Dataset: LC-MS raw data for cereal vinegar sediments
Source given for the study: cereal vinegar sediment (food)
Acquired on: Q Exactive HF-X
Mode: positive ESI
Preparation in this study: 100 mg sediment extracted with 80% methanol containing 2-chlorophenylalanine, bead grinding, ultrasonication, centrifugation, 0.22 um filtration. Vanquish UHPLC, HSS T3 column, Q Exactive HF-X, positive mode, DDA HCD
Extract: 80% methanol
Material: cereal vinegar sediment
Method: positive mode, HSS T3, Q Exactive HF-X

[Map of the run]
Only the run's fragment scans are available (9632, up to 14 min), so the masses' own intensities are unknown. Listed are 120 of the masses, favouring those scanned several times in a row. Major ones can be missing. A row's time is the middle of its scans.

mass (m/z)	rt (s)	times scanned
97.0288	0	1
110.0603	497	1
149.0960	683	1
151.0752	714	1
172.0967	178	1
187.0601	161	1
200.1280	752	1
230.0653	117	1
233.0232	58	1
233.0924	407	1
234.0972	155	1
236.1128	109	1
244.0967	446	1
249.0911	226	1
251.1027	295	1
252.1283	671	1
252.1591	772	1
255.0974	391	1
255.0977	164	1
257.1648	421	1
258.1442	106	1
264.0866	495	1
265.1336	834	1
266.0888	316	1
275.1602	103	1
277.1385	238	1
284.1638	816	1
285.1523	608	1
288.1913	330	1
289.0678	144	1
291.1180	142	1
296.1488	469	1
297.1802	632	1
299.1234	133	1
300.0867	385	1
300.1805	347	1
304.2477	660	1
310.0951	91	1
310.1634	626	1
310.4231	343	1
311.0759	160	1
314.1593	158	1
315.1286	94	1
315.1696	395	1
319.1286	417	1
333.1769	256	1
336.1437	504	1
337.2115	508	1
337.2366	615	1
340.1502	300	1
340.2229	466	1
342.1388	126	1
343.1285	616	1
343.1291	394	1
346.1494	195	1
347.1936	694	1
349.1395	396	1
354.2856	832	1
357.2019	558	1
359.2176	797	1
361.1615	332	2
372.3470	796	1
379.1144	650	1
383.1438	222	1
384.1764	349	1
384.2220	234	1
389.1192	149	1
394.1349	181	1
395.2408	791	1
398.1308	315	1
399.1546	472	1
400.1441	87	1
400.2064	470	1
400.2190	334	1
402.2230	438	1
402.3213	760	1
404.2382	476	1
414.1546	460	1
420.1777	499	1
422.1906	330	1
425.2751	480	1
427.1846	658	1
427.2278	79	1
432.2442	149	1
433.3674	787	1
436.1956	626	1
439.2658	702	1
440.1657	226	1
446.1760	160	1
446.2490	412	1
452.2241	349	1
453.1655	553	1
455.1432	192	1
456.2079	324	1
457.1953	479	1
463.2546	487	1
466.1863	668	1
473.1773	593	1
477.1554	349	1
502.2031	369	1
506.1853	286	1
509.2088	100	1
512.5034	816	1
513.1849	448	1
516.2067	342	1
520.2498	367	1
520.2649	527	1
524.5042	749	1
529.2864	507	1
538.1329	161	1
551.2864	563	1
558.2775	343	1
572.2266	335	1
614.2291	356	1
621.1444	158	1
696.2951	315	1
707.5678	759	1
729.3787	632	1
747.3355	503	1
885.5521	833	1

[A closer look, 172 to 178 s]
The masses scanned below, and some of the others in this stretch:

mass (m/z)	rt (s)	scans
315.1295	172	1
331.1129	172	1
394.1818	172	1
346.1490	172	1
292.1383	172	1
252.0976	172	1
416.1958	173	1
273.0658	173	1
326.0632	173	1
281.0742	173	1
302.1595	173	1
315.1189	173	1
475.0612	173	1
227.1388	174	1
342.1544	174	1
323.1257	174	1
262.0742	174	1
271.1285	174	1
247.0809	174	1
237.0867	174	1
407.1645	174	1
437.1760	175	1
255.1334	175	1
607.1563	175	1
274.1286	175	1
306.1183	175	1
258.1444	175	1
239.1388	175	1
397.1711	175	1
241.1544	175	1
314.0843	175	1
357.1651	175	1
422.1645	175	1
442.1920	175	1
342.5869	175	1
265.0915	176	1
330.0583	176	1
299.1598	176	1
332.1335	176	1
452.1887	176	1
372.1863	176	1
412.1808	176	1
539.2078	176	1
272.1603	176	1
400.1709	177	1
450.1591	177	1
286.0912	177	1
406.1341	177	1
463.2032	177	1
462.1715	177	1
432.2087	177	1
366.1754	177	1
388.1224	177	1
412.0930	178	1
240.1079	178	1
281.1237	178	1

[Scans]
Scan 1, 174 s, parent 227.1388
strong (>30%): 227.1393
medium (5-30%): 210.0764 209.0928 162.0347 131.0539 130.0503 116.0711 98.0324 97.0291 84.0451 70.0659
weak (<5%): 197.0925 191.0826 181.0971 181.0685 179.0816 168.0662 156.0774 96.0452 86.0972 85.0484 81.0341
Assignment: Ion formula probably C11H19N2O3+. This ion alone may not settle the call. (p = 0.73).
Peak formulas, by exact mass:
  70.0659: C4H8N+ (loss of C7H11NO3)
  81.0341: C5H5O+ (loss of C6H14N2O2)
  84.0451: C4H6NO+ (loss of C7H13NO2)
  86.0972: C5H12N+ (loss of C6H7NO3)
  96.0452: C5H6NO+ (loss of C6H13NO2)
  97.0291: C5H5O2+ (loss of C6H14N2O)
  116.0711: C5H10NO2+ (loss of C6H9NO)
  130.0503: C5H8NO3+ (loss of C6H11N)
  168.0662: C8H10NO3+ (loss of C3H9N)
  179.0816: C9H11N2O2+
  181.0971: C9H13N2O2+ (loss of C2H6O)
  197.0925: C9H13N2O3+ (loss of C2H6)
  227.1393: C11H19N2O3+ precursor

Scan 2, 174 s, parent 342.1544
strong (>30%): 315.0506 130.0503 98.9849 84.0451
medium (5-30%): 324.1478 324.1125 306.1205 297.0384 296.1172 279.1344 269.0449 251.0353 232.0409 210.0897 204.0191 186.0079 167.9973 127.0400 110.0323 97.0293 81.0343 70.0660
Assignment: Ion formula probably C16H24NO7+.

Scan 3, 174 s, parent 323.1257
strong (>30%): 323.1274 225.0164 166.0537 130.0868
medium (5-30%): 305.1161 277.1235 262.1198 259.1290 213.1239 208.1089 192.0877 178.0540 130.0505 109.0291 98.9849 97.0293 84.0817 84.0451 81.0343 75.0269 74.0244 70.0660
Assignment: Fragments with one fitting formula: 130.0868 C6H12NO2+, 130.0505 C5H8NO3+, 109.0291 C6H5O2+, 97.0293 C5H5O2+, 84.0817 C5H10N+, 84.0451 C4H6NO+, 81.0343 C5H5O+, 74.0244 C2H4NO2+. No confident formula. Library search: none.

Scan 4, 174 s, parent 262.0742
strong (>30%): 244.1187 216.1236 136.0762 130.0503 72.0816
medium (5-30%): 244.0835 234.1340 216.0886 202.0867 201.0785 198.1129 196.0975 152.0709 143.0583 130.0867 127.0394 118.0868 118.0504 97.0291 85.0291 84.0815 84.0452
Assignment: Ion formula probably C10H16NO5S+. This spectrum alone may not be enough to confirm it. (p = 0.56).
Peak formulas, by exact mass:
  72.0816: C4H10N+ (loss of C6H6O5S)
  84.0452: C4H6NO+ (loss of C6H10O4S)
  84.0815: C5H10N+ (loss of C5H6O5S)
  85.0291: C4H5O2+ (loss of C6H11NO3S)
  97.0291: C5H5O2+ (loss of C5H11NO3S)
  118.0504: C4H8NO3+ (loss of C6H8O2S)
  118.0868: C5H12NO2+ (loss of C5H4O3S)
  127.0394: C6H7O3+ (loss of C4H9NO2S)
  130.0503: C5H8NO3+ (loss of C5H8O2S)
  130.0867: C6H12NO2+ (loss of C4H4O3S)
  136.0762: C8H10NO+ (loss of C2H6O4S)
  152.0709: C8H10NO2+ (loss of C2H6O3S)
  196.0975: C10H14NO3+ (loss of H2O2S)
  198.1129: C10H16NO3+ (loss of O2S)
  216.0886: C9H14NO5+ (loss of CH2S)

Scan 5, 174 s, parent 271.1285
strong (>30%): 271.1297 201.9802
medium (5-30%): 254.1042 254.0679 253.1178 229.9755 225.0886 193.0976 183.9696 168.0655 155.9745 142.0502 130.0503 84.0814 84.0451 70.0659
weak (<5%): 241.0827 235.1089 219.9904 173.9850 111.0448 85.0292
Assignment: The ion is C12H19N2O5+. This ion alone may not settle the call.

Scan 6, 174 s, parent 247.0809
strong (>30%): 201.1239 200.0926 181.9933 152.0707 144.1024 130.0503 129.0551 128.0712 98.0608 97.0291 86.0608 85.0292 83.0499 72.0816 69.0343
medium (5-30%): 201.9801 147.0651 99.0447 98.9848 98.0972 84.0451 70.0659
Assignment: Mass differences fit C6H10O5 to 85.0292. Fragments with one fitting formula: 130.0503 C5H8NO3+, 129.0551 C6H9O3+, 128.0712 C6H10NO2+, 99.0447 C5H7O2+, 98.0608 C5H8NO+, 97.0291 C5H5O2+, 86.0608 C4H8NO+, 85.0292 C4H5O2+, 84.0451 C4H6NO+, 83.0499 C5H7O+, 72.0816 C4H10N+, 70.0659 C4H8N+, 69.0343 C4H5O+. No confident formula. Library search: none.

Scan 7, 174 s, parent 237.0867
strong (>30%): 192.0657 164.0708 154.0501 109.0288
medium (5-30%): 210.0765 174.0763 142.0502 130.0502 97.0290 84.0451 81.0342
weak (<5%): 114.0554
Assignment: The ion is C11H13N2O4+. (p = 1.00).
Peak formulas, by exact mass:
  81.0342: C5H5O+ (loss of C6H8N2O3)
  84.0451: C4H6NO+ (loss of C7H7NO3)
  97.0290: C5H5O2+ (loss of C6H8N2O2)
  109.0288: C6H5O2+ (loss of C5H8N2O2)
  114.0554: C5H8NO2+ (loss of C6H5NO2)
  130.0502: C5H8NO3+ (loss of C6H5NO)
  142.0502: C6H8NO3+ (loss of C5H5NO)
  154.0501: C7H8NO3+ (loss of C4H5NO)
  164.0708: C9H10NO2+ (loss of C2H3NO2)
  192.0657: C10H10NO3+ (loss of CH3NO)
  210.0765: C10H12NO4+ (loss of HCN)

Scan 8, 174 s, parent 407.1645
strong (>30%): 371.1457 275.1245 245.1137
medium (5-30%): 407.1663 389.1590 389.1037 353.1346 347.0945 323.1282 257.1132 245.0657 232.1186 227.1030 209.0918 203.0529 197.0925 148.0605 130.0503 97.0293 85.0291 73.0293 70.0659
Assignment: Ion C16H27N2O10+, likely [M+H]+ of C16H26N2O10; structure open. (p = 0.74).
Peak formulas, by exact mass:
  70.0659: C4H8N+
  73.0293: C3H5O2+
  85.0291: C4H5O2+
  97.0293: C5H5O2+
  130.0503: C5H8NO3+
  148.0605: C5H10NO4+
  197.0925: C9H13N2O3+
  203.0529: C3H11N2O8+
  227.1030: C10H15N2O4+ (loss of C6H12O6)
  232.1186: C10H18NO5+ (loss of C6H9NO5)
  245.1137: C10H17N2O5+ (loss of C6H10O5)
  275.1245: C11H19N2O6+ (loss of C5H8O4)
  371.1457: C16H23N2O8+ (loss of 2 H2O)
  407.1663: C16H27N2O10+ precursor

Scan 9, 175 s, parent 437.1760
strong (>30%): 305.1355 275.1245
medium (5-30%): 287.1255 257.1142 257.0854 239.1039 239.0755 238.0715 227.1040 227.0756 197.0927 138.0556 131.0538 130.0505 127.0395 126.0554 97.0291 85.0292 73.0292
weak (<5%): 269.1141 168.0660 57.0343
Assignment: Ion C17H29N2O11+, likely [M+H]+ of C17H28N2O11; structure open. (p = 0.72).
Peak formulas, by exact mass:
  57.0343: C3H5O+
  73.0292: C3H5O2+
  85.0292: C4H5O2+
  97.0291: C5H5O2+
  126.0554: C6H8NO2+
  127.0395: C6H7O3+
  130.0505: C5H8NO3+
  138.0556: C7H8NO2+
  168.0660: C8H10NO3+
  197.0927: C9H13N2O3+
  227.1040: C10H15N2O4+
  238.0715: C11H12NO5+
  239.1039: C11H15N2O4+ (loss of C6H14O7)
  257.1142: C11H17N2O5+ (loss of C6H12O6)
  269.1141: C12H17N2O5+ (loss of C5H12O6)
  275.1245: C11H19N2O6+ (loss of C6H10O5)
  287.1255: C12H19N2O6+ (loss of C5H10O5)
  305.1355: C12H21N2O7+ (loss of C5H8O4)

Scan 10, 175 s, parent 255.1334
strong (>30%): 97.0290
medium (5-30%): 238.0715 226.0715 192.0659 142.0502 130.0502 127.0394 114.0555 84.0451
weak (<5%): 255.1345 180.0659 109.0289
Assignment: The ion is C12H19N2O4+. (p = 0.97).
Peak formulas, by exact mass:
  84.0451: C4H6NO+ (loss of C8H13NO3)
  97.0290: C5H5O2+ (loss of C7H14N2O2)
  114.0555: C5H8NO2+ (loss of C7H11NO2)
  127.0394: C6H7O3+ (loss of C6H12N2O)
  130.0502: C5H8NO3+ (loss of C7H11NO)
  142.0502: C6H8NO3+ (loss of C6H11NO)
  192.0659: C10H10NO3+
  255.1345: C12H19N2O4+ precursor

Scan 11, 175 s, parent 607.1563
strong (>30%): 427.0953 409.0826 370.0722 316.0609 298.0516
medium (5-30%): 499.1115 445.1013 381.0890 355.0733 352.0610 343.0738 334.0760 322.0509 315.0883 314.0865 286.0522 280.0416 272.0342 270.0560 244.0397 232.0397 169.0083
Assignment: Mass differences fit C6H12O6 to 427.0953. No confident formula. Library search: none.

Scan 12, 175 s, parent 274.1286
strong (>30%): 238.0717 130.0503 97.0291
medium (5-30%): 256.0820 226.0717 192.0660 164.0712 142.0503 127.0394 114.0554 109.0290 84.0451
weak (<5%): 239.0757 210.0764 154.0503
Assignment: Ion formula probably C12H20NO6+. (p = 0.90).
Peak formulas, by exact mass:
  84.0451: C4H6NO+ (loss of C8H14O5)
  97.0291: C5H5O2+ (loss of C7H15NO4)
  109.0290: C6H5O2+ (loss of C6H15NO4)
  114.0554: C5H8NO2+ (loss of C7H12O4)
  127.0394: C6H7O3+ (loss of C6H13NO3)
  130.0503: C5H8NO3+ (loss of C7H12O3)
  142.0503: C6H8NO3+ (loss of C6H12O3)
  154.0503: C7H8NO3+ (loss of C5H12O3)
  164.0712: C9H10NO2+
  192.0660: C10H10NO3+
  210.0764: C10H12NO4+
  226.0717: C10H12NO5+

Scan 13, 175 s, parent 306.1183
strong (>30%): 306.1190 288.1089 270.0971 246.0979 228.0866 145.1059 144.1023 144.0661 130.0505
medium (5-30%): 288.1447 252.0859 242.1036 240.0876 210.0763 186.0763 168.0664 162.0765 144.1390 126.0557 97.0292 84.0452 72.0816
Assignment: The ion is C12H20NO8+. (p = 0.99).
Peak formulas, by exact mass:
  72.0816: C4H10N+
  84.0452: C4H6NO+
  97.0292: C5H5O2+
  126.0557: C6H8NO2+ (loss of C6H12O6)
  130.0505: C5H8NO3+ (loss of C7H12O5)
  144.0661: C6H10NO3+ (loss of C6H10O5)
  144.1023: C7H14NO2+ (loss of C5H6O6)
  144.1390: C8H18NO+ (loss of C4H2O7)
  162.0765: C6H12NO4+ (loss of C6H8O4)
  168.0664: C8H10NO3+ (loss of C4H10O5)
  186.0763: C8H12NO4+ (loss of C4H8O4)
  210.0763: C10H12NO4+
  240.0876: C11H14NO5+
  242.1036: C11H16NO5+ (loss of CH2O2 + H2O)
  246.0979: C10H16NO6+ (loss of C2H4O2)
  288.1089: C12H18NO7+ (loss of H2O)
  306.1190: C12H20NO8+ precursor

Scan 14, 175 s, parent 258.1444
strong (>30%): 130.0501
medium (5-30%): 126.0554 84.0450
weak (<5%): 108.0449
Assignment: The ion is C11H20N3O4+. (p = 0.94).
Peak formulas, by exact mass:
  84.0450: C4H6NO+ (loss of C7H14N2O3)
  126.0554: C6H8NO2+ (loss of C5H12N2O2)
  130.0501: C5H8NO3+ (loss of C6H12N2O)

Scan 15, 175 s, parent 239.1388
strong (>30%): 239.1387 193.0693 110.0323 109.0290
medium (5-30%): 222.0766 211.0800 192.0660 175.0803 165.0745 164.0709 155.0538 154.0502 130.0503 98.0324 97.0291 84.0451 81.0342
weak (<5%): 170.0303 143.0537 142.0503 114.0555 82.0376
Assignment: Ion formula probably C12H19N2O3+. This spectrum alone may not be enough to confirm it.

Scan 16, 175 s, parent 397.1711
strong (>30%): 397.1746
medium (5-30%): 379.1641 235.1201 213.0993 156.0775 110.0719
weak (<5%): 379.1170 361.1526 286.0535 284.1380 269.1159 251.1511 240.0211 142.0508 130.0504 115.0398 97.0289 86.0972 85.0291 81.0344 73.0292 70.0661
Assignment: Mass differences fit 2 H2O to 361.1526, C6H10O5 to 235.1201. Ranked ion formulas (unconfirmed): C17H25N4O7+, score 0.53. Top candidate: [M+H]+ of C17H24N4O7. If C17H25N4O7+: assigned product ions: 379.1641 C17H23N4O6+, 361.1526 C17H21N4O5+, 251.1511 C12H19N4O2+, 235.1201 C11H15N4O2+, 213.0993 C8H13N4O3+, 156.0775 C6H10N3O2+, 142.0508 C6H8NO3+, 130.0504 C5H8NO3+, 115.0398 C5H7O3+, 110.0719 C5H8N3+, 97.0289 C5H5O2+, 86.0972 C5H12N+, 85.0291 C4H5O2+, 81.0344 C5H5O+, 73.0292 C3H5O2+, 70.0661 C4H8N+. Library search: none.

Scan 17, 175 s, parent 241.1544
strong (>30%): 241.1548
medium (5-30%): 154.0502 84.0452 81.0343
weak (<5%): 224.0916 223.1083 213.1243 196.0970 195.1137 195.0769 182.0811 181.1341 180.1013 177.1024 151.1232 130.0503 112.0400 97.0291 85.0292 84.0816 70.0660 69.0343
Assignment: Ion formula probably C12H21N2O3+. This ion alone may not settle the call. (p = 0.69).
Peak formulas, by exact mass:
  69.0343: C4H5O+ (loss of C8H16N2O2)
  70.0660: C4H8N+ (loss of C8H13NO3)
  81.0343: C5H5O+ (loss of C7H16N2O2)
  84.0452: C4H6NO+ (loss of C8H15NO2)
  84.0816: C5H10N+ (loss of C7H11NO3)
  85.0292: C4H5O2+ (loss of C8H16N2O)
  97.0291: C5H5O2+ (loss of C7H16N2O)
  112.0400: C5H6NO2+ (loss of C7H15NO)
  130.0503: C5H8NO3+ (loss of C7H13N)
  151.1232: C9H15N2+ (loss of C3H6O3)
  154.0502: C7H8NO3+ (loss of C5H13N)
  177.1024: C10H13N2O+
  181.1341: C10H17N2O+ (loss of C2H4O2)
  182.0811: C9H12NO3+ (loss of C3H9N)
  195.1137: C10H15N2O2+ (loss of C2H6O)
  196.0970: C10H14NO3+ (loss of C2H7N)
  213.1243: C10H17N2O3+ (loss of C2H4)
  241.1548: C12H21N2O3+ precursor

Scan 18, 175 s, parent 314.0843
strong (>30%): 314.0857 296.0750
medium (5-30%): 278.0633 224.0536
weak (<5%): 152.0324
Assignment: The ion is C11H17NNaO8+. (p = 0.99).
Peak formulas, by exact mass:
  224.0536: C8H11NNaO5+ (loss of C3H6O3)
  296.0750: C11H15NNaO7+ (loss of H2O)
  314.0857: C11H17NNaO8+ precursor

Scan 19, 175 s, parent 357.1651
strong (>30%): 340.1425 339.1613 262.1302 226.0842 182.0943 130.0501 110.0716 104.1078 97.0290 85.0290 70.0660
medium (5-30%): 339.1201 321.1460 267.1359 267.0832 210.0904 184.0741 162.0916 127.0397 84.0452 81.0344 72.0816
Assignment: Mass differences fit 2 H2O to 321.1460. Fragments with one fitting formula: 162.0916 C10H12NO+, 130.0501 C5H8NO3+, 127.0397 C6H7O3+, 110.0716 C5H8N3+, 104.1078 C5H14NO+, 97.0290 C5H5O2+, 85.0290 C4H5O2+, 84.0452 C4H6NO+, 81.0344 C5H5O+, 72.0816 C4H10N+, 70.0660 C4H8N+. No confident formula. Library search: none.

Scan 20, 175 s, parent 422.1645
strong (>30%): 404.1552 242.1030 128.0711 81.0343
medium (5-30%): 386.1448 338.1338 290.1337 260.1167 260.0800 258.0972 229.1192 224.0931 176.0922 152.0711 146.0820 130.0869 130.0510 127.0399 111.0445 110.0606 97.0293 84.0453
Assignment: Mass differences fit H2O to 404.1552, 2 H2O to 386.1448, C6H12O6 to 242.1030. Fragments with one fitting formula: 152.0711 C8H10NO2+, 146.0820 C6H12NO3+, 130.0869 C6H12NO2+, 130.0510 C5H8NO3+, 128.0711 C6H10NO2+, 127.0399 C6H7O3+, 111.0445 C6H7O2+, 110.0606 C6H8NO+, 97.0293 C5H5O2+, 84.0453 C4H6NO+, 81.0343 C5H5O+. No confident formula. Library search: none.

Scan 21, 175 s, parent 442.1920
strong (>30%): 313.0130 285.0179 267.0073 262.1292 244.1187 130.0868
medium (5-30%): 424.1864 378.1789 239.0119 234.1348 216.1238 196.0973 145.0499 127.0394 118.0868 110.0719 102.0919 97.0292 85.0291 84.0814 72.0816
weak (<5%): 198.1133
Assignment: Ion C17H32NO12+, likely [M+H]+ of C17H31NO12; structure open. (p = 0.99).
Peak formulas, by exact mass:
  72.0816: C4H10N+
  84.0814: C5H10N+
  85.0291: C4H5O2+
  97.0292: C5H5O2+
  102.0919: C5H12NO+
  118.0868: C5H12NO2+
  127.0394: C6H7O3+
  130.0868: C6H12NO2+
  145.0499: C6H9O4+
  196.0973: C10H14NO3+
  216.1238: C10H18NO4+
  234.1348: C10H20NO5+
  244.1187: C11H18NO5+ (loss of C6H14O7)
  262.1292: C11H20NO6+ (loss of C6H12O6)

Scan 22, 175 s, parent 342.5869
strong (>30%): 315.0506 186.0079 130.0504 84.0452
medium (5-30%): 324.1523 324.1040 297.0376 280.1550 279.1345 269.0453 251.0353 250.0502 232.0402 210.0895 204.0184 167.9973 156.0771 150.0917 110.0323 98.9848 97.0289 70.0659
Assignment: Fragments with one fitting formula: 130.0504 C5H8NO3+, 97.0289 C5H5O2+, 84.0452 C4H6NO+, 70.0659 C4H8N+. No confident formula. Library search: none.

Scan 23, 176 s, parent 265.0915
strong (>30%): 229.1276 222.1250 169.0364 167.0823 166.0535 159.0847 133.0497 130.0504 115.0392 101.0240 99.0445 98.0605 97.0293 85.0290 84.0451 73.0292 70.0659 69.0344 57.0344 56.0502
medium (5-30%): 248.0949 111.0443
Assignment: Mass differences fit C5H8O4 to 133.0497, C6H12O6 to 85.0290. Fragments with one fitting formula: 167.0823 C8H11N2O2+, 130.0504 C5H8NO3+, 115.0392 C5H7O3+, 111.0443 C6H7O2+, 101.0240 C4H5O3+, 99.0445 C5H7O2+, 98.0605 C5H8NO+, 97.0293 C5H5O2+, 85.0290 C4H5O2+, 84.0451 C4H6NO+, 73.0292 C3H5O2+, 70.0659 C4H8N+, 56.0502 C3H6N+. No confident formula. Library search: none.

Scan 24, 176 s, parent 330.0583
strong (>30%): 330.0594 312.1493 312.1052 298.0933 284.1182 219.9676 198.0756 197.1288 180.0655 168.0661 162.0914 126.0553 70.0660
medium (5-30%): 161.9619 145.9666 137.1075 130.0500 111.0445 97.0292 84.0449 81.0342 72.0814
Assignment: Ion formula probably C11H17KNO8+. This ion alone may not settle the call.

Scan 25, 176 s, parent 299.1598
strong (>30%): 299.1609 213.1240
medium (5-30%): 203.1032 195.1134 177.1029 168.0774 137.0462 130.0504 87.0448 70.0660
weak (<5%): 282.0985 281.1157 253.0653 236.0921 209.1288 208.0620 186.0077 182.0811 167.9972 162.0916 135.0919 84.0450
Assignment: Ion formula probably C14H23N2O5+. (p = 0.72).
Peak formulas, by exact mass:
  70.0660: C4H8N+
  84.0450: C4H6NO+
  87.0448: C4H7O2+
  130.0504: C5H8NO3+ (loss of C9H15NO2)
  135.0919: C8H11N2+ (loss of C6H12O5)
  162.0916: C10H12NO+ (loss of C4H11NO4)
  177.1029: C10H13N2O+ (loss of C4H10O4)
  182.0811: C9H12NO3+ (loss of C5H11NO2)
  195.1134: C10H15N2O2+ (loss of C4H8O3)
  203.1032: C8H15N2O4+ (loss of C6H8O)
  209.1288: C11H17N2O2+ (loss of C3H6O3)
  213.1240: C10H17N2O3+ (loss of C4H6O2)
  236.0921: C12H14NO4+
  299.1609: C14H23N2O5+ precursor

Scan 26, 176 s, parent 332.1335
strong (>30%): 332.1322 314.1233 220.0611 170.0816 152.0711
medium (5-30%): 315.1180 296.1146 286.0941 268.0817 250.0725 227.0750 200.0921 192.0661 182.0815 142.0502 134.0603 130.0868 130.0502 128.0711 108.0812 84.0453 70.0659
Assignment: Mass differences fit 2 H2O to 296.1146, C2H6O to 286.0941, C6H10O5 to 170.0816, C6H12O6 to 152.0711. Fragments with one fitting formula: 170.0816 C8H12NO3+, 152.0711 C8H10NO2+, 142.0502 C6H8NO3+, 130.0868 C6H12NO2+, 130.0502 C5H8NO3+, 128.0711 C6H10NO2+, 108.0812 C7H10N+, 84.0453 C4H6NO+, 70.0659 C4H8N+. No confident formula. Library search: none.

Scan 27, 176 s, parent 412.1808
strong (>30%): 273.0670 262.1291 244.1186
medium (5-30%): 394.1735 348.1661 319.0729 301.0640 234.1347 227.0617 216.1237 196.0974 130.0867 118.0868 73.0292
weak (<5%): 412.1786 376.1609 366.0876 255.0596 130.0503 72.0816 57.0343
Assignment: Ion C16H30NO11+, likely [M+H]+ of C16H29NO11; structure open. (p = 0.92).
Peak formulas, by exact mass:
  73.0292: C3H5O2+
  118.0868: C5H12NO2+
  130.0867: C6H12NO2+
  196.0974: C10H14NO3+
  216.1237: C10H18NO4+ (loss of C6H12O7)
  234.1347: C10H20NO5+ (loss of C6H10O6)
  244.1186: C11H18NO5+ (loss of C5H12O6)
  262.1291: C11H20NO6+ (loss of C5H10O5)
  348.1661: C15H26NO8+ (loss of CH2O2 + H2O)
  394.1735: C16H28NO10+ (loss of H2O)
  412.1786: C16H30NO11+ precursor

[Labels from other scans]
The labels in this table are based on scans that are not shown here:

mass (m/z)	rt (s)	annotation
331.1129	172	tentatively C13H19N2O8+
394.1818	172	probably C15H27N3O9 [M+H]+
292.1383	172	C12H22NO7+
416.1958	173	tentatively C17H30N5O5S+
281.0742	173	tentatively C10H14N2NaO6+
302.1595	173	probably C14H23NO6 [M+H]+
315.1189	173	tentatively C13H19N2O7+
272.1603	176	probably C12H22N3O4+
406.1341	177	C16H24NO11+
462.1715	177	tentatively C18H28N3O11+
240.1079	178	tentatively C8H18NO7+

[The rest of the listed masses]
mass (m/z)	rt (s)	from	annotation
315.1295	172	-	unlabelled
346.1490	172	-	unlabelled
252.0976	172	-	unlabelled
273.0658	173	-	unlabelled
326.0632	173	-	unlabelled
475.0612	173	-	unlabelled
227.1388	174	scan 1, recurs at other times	tentatively C11H19N2O3+ (perhaps background, or a peak's tail)
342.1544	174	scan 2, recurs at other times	tentatively C16H24NO7+ (perhaps background, or a peak's tail)
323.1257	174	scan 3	unlabelled
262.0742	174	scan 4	tentatively C10H16NO5S+
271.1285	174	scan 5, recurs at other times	probably C12H19N2O5+ (perhaps background, or a peak's tail)
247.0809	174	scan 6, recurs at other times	unlabelled (perhaps background, or a peak's tail)
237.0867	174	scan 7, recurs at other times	C11H13N2O4+ (perhaps background, or a peak's tail)
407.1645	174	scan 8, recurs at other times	probably C16H26N2O10 [M+H]+ (perhaps background, or a peak's tail)
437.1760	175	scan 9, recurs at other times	probably C17H28N2O11 [M+H]+ (perhaps background, or a peak's tail)
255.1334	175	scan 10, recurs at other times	C12H19N2O4+ (perhaps background, or a peak's tail)
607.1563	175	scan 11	unlabelled
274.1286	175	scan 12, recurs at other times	tentatively C12H20NO6+ (perhaps background, or a peak's tail)
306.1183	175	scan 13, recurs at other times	C12H20NO8+ (perhaps background, or a peak's tail)
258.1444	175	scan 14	C11H20N3O4+
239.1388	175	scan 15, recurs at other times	tentatively C12H19N2O3+ (perhaps background, or a peak's tail)
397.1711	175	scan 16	unlabelled
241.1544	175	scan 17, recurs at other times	tentatively C12H21N2O3+ (perhaps background, or a peak's tail)
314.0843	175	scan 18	C11H17NNaO8+
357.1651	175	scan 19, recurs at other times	unlabelled (perhaps background, or a peak's tail)
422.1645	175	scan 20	unlabelled
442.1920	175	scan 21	probably C17H31NO12 [M+H]+
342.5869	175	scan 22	unlabelled
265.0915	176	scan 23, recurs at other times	unlabelled (perhaps background, or a peak's tail)
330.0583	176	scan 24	tentatively C11H17KNO8+
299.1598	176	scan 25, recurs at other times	tentatively C14H23N2O5+ (perhaps background, or a peak's tail)
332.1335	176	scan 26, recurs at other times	unlabelled (perhaps background, or a peak's tail)
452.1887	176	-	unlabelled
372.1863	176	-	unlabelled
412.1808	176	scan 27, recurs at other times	probably C16H29NO11 [M+H]+ (perhaps background, or a peak's tail)
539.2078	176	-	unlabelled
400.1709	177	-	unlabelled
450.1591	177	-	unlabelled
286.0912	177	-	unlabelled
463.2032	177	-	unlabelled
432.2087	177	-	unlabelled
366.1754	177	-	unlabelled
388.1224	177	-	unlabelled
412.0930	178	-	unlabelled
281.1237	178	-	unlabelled